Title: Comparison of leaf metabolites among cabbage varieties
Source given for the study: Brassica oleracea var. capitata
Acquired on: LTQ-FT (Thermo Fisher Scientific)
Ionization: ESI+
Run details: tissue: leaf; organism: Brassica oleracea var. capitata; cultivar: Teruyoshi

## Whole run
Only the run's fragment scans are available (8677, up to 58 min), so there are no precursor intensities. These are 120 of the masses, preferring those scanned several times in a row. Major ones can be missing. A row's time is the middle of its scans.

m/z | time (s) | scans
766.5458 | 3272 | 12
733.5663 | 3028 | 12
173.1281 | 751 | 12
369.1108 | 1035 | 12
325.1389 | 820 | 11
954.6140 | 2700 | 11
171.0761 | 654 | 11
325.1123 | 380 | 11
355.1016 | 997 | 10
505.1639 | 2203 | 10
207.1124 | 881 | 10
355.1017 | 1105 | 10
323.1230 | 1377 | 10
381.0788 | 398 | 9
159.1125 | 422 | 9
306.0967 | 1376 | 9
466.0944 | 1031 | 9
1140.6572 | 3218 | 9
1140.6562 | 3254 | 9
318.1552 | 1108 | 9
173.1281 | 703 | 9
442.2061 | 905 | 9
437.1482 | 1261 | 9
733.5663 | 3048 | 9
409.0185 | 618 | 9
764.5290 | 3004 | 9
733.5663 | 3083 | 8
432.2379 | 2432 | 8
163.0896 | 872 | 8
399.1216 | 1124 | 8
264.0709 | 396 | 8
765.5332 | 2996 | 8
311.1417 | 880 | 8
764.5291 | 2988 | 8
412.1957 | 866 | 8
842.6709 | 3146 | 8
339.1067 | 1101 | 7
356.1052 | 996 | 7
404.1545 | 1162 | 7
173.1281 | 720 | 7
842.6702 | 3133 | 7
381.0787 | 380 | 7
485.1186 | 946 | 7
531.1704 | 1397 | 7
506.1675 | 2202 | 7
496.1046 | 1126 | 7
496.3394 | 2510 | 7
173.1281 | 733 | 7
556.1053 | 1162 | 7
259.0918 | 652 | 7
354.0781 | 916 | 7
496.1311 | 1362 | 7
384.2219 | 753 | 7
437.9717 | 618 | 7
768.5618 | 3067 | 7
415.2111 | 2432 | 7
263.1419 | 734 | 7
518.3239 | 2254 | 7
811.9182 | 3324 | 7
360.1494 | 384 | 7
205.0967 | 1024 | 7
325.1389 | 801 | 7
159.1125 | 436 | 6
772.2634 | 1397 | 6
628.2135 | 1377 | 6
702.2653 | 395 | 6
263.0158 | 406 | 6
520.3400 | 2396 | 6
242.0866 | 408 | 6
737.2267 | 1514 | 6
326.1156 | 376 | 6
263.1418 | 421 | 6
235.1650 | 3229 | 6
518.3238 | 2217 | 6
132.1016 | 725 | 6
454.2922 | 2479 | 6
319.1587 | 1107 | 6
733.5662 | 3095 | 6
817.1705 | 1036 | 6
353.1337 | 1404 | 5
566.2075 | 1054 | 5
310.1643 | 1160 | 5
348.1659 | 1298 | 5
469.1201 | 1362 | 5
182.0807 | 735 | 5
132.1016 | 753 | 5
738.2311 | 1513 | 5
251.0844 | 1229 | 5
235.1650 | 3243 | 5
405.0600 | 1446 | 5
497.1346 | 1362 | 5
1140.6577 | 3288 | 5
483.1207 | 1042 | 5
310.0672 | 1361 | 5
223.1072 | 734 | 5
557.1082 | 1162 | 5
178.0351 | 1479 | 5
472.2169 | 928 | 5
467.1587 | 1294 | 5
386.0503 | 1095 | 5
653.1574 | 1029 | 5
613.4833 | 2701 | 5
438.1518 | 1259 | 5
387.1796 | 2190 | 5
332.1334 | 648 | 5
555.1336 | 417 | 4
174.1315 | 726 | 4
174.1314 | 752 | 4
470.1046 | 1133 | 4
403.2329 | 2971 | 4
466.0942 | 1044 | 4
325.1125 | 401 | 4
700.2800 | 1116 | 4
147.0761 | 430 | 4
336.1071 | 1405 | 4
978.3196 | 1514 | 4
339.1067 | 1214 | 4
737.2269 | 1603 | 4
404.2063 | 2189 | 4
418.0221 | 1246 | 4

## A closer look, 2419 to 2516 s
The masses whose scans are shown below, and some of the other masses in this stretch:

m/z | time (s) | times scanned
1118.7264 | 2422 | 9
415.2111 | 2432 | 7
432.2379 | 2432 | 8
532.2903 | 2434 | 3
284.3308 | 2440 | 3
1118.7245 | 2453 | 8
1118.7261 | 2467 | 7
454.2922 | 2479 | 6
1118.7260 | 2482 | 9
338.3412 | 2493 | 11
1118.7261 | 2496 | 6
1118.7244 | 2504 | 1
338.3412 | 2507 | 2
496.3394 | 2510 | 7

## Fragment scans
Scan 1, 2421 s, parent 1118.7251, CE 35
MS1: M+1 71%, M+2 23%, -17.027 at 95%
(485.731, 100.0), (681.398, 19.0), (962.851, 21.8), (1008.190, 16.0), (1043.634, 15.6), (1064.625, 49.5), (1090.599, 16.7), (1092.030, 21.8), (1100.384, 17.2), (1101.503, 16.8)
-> Tentative composition C60H96N9O11+. This ion alone may not settle the call. Much of the strong signal is not assigned to this ion.

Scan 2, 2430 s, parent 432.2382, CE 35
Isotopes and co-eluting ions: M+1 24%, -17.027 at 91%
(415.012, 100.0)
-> Tentative composition C24H34NO6+. This scan alone may not settle the call. Much of the strong signal is not assigned to this ion.

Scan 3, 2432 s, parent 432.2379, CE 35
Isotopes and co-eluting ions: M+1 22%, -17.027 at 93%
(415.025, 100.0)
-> Tentative composition C24H34NO6+. This scan alone may not settle the call. Much of the strong signal is not assigned to this ion.

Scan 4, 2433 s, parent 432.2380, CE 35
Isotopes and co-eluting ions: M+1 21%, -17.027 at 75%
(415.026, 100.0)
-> Tentative composition C24H34NO6+. This scan alone may not settle the call. Much of the strong signal is not assigned to this ion.

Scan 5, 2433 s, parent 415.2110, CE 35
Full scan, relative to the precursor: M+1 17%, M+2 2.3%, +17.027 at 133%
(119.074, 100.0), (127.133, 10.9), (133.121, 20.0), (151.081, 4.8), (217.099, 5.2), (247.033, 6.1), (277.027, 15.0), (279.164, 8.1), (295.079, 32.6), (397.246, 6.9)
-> Tentative composition C24H31O6+. This ion alone may not settle the call. Much of the strong signal is not assigned to this ion.

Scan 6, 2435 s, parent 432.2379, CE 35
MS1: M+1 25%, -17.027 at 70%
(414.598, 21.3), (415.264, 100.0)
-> Tentative composition C24H34NO6+. This scan alone may not settle the call. Much of the strong signal is not assigned to this ion.

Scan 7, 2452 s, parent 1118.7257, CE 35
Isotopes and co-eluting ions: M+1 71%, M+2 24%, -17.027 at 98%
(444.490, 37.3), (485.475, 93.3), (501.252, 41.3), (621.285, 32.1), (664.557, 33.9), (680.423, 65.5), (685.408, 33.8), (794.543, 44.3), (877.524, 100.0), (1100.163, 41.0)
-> Tentative composition C60H96N9O11+. This ion alone may not settle the call.

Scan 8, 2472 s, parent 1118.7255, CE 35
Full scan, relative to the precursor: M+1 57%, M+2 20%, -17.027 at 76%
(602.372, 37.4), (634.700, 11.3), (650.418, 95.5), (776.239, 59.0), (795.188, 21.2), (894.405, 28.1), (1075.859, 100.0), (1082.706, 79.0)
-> Precursor loses 2 H2O to 1082.706. Tentative composition C60H96N9O11+. This ion alone may not settle the call. Much of the strong signal is not assigned to this ion.

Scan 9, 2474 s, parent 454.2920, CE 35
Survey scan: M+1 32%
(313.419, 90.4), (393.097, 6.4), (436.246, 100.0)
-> Tentative composition C21H45NO7P+. This scan alone may not settle the call. Much of the strong signal is not assigned to this ion.

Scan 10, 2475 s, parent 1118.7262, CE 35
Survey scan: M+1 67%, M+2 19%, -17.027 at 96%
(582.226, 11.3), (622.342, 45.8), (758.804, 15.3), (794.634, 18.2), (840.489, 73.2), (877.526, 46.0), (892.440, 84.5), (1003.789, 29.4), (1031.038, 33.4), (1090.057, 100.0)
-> Tentative composition C60H96N9O11+. This ion alone may not settle the call. Much of the strong signal is not assigned to this ion.

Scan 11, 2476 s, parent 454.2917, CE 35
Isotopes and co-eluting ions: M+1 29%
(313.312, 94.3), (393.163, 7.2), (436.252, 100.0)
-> Tentative composition C21H45NO7P+. Much of the strong signal is not assigned to this ion.

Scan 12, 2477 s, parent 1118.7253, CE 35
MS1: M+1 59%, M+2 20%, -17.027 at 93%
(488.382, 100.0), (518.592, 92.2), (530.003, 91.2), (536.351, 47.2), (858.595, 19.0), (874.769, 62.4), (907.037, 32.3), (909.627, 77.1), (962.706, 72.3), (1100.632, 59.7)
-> Tentative composition C60H96N9O11+. This ion alone may not settle the call.

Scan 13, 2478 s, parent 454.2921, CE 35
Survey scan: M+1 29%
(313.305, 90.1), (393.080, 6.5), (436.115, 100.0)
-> Tentative composition C21H45NO7P+. This scan alone may not settle the call. Much of the strong signal is not assigned to this ion.

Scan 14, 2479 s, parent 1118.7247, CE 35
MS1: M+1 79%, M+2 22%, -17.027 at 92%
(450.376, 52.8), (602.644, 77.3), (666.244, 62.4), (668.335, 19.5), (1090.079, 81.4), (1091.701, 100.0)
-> Tentative composition C60H96N9O11+. This ion alone may not settle the call.

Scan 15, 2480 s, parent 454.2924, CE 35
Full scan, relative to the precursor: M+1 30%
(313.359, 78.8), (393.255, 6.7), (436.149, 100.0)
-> Tentative composition C21H45NO7P+. This scan alone may not settle the call. Much of the strong signal is not assigned to this ion.

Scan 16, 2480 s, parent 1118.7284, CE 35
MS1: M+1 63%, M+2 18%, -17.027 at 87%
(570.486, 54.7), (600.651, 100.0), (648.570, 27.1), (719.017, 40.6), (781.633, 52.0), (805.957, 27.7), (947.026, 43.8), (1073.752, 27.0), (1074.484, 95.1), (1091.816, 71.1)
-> Tentative composition C60H96N9O11+. This ion alone may not settle the call. Much of the strong signal is not assigned to this ion.

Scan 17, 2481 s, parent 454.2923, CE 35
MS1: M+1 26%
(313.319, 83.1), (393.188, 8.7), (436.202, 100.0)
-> Tentative composition C21H45NO7P+. This scan alone may not settle the call. Much of the strong signal is not assigned to this ion.

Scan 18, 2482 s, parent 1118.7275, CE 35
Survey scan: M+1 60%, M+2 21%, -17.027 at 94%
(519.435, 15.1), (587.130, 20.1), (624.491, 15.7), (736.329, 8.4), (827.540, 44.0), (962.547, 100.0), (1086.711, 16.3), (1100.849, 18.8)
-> Tentative composition C60H96N9O11+. This ion alone may not settle the call.

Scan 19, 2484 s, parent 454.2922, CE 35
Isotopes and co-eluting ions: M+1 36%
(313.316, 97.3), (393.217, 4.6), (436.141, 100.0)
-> Tentative composition C21H45NO7P+. This scan alone may not settle the call. Much of the strong signal is not assigned to this ion.

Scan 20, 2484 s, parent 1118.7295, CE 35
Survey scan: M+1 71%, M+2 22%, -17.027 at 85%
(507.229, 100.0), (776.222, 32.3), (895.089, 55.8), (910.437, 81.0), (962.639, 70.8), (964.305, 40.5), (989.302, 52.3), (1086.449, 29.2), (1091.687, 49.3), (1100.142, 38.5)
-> Tentative composition C60H96N9O11+. This ion alone may not settle the call. Much of the strong signal is not assigned to this ion.

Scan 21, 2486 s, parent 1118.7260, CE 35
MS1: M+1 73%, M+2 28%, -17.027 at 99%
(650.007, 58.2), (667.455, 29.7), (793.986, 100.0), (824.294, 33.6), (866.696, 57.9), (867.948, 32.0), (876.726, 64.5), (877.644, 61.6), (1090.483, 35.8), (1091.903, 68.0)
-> Tentative composition C60H96N9O11+. This ion alone may not settle the call. Much of the strong signal is not assigned to this ion.

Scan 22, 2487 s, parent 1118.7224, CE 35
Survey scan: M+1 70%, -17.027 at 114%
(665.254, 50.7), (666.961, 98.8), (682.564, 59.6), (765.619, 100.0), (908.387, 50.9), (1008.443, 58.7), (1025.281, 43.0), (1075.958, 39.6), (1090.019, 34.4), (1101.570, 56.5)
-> Tentative composition C60H96N9O11+. This ion alone may not settle the call. Much of the strong signal is not assigned to this ion.

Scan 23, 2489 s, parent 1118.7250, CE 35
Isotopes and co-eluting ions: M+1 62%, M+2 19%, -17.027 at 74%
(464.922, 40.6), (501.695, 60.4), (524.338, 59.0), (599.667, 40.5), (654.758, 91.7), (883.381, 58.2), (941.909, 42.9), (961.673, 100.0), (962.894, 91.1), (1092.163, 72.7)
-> Tentative composition C60H96N9O11+. This ion alone may not settle the call. Much of the strong signal is not assigned to this ion.

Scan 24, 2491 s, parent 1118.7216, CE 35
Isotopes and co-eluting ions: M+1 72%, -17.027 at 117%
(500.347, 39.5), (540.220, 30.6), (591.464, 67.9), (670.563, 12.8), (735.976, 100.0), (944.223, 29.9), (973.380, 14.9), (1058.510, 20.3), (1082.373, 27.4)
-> Tentative composition C60H96N9O11+. This ion alone may not settle the call. Much of the strong signal is not assigned to this ion.

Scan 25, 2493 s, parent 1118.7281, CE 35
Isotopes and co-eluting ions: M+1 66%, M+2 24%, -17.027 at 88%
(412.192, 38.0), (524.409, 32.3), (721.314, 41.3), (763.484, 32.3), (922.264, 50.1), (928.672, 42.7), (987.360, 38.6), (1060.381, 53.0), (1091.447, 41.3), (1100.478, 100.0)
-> Tentative composition C60H96N9O11+. This ion alone may not settle the call. Much of the strong signal is not assigned to this ion.

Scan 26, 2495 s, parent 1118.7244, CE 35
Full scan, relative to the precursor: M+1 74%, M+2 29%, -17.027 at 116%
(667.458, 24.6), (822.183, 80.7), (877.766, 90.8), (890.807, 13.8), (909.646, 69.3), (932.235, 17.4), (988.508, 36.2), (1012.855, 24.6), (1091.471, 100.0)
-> Tentative composition C60H96N9O11+. This ion alone may not settle the call. Much of the strong signal is not assigned to this ion.

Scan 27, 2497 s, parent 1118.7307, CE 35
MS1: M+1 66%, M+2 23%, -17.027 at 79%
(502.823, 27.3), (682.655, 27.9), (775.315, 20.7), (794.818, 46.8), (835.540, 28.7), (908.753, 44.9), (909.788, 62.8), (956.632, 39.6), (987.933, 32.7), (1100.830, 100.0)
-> Tentative composition C60H96N9O11+. This ion alone may not settle the call. Much of the strong signal is not assigned to this ion.

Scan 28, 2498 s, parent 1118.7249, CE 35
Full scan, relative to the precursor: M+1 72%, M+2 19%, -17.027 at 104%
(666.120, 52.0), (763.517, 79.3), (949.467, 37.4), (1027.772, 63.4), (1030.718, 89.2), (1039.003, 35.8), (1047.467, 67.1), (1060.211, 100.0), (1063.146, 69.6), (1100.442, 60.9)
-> Tentative composition C60H96N9O11+. This ion alone may not settle the call. Much of the strong signal is not assigned to this ion.

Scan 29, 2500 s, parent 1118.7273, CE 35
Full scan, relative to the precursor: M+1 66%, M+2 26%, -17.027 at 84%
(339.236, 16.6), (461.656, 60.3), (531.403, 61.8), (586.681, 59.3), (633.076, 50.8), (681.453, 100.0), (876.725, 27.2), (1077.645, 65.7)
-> Tentative composition C60H96N9O11+. This ion alone may not settle the call. Much of the strong signal is not assigned to this ion.

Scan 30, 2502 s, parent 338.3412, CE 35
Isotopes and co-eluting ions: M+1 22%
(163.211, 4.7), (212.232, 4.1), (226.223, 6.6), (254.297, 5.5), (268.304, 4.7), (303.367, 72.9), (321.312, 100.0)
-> Tentative composition C22H44NO+. The call may need more than this one scan.

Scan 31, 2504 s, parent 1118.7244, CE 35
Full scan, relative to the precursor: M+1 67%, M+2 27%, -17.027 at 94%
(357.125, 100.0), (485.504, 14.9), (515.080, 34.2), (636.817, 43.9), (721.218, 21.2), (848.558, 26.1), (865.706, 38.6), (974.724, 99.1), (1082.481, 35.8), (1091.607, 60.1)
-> Tentative composition C60H96N9O11+. This ion alone may not settle the call.

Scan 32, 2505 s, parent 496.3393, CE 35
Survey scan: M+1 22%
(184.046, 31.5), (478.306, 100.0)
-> Tentative composition C24H51NO7P+. This scan alone may not settle the call.

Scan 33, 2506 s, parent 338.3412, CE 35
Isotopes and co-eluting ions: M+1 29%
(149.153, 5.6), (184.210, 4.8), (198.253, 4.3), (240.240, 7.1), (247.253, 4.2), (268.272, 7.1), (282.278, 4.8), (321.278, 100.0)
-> Tentative composition C22H44NO+. This scan alone may not settle the call. Much of the strong signal is not assigned to this ion.

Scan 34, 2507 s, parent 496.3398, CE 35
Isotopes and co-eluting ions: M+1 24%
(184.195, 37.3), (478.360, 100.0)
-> Tentative composition C24H51NO7P+. Much of the strong signal is not assigned to this ion.

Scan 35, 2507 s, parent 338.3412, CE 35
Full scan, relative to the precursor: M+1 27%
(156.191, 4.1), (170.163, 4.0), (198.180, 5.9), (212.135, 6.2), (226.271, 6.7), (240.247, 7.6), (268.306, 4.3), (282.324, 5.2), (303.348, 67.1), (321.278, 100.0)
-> Tentative composition C22H44NO+. This scan alone may not settle the call. Much of the strong signal is not assigned to this ion.

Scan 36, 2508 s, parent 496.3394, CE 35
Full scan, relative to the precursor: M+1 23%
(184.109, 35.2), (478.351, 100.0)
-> Tentative composition C24H51NO7P+. This scan alone may not settle the call. Much of the strong signal is not assigned to this ion.

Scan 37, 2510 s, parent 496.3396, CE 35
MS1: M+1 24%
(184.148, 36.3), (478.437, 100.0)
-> Tentative composition C24H51NO7P+. This scan alone may not settle the call. Much of the strong signal is not assigned to this ion.

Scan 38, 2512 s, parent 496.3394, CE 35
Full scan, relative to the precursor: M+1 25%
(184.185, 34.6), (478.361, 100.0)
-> Tentative composition C24H51NO7P+. This scan alone may not settle the call. Much of the strong signal is not assigned to this ion.

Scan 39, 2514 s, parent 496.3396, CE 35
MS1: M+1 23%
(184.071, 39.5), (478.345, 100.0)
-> Tentative composition C24H51NO7P+. This scan alone may not settle the call. Much of the strong signal is not assigned to this ion.

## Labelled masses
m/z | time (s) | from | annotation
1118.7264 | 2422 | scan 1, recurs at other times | tentatively C60H96N9O11+ (the spectrum may be mixed) (perhaps background, or a peak's tail)
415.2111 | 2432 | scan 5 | tentatively C24H31O6+ (the spectrum may be mixed)
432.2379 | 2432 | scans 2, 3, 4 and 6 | tentatively C24H34NO6+ (the spectrum may be mixed)
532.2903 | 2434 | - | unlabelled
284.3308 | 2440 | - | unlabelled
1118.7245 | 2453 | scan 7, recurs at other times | tentatively C60H96N9O11+ (perhaps background, or a peak's tail)
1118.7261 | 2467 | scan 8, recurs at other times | tentatively C60H96N9O11+ (the spectrum may be mixed) (perhaps background, or a peak's tail)
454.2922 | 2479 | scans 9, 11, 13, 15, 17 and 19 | tentatively C21H45NO7P+ (the spectrum may be mixed)
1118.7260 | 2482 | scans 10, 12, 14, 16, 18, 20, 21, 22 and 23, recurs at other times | tentatively C60H96N9O11+ (the spectrum may be mixed) (perhaps background, or a peak's tail)
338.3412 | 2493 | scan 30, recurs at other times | tentatively C22H44NO+ (perhaps background, or a peak's tail)
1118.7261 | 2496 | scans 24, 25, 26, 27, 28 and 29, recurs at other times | tentatively C60H96N9O11+ (the spectrum may be mixed) (perhaps background, or a peak's tail)
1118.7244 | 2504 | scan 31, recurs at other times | tentatively C60H96N9O11+ (perhaps background, or a peak's tail)
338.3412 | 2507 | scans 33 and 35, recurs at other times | tentatively C22H44NO+ (the spectrum may be mixed) (perhaps background, or a peak's tail)
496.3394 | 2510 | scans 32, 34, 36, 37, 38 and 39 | tentatively C24H51NO7P+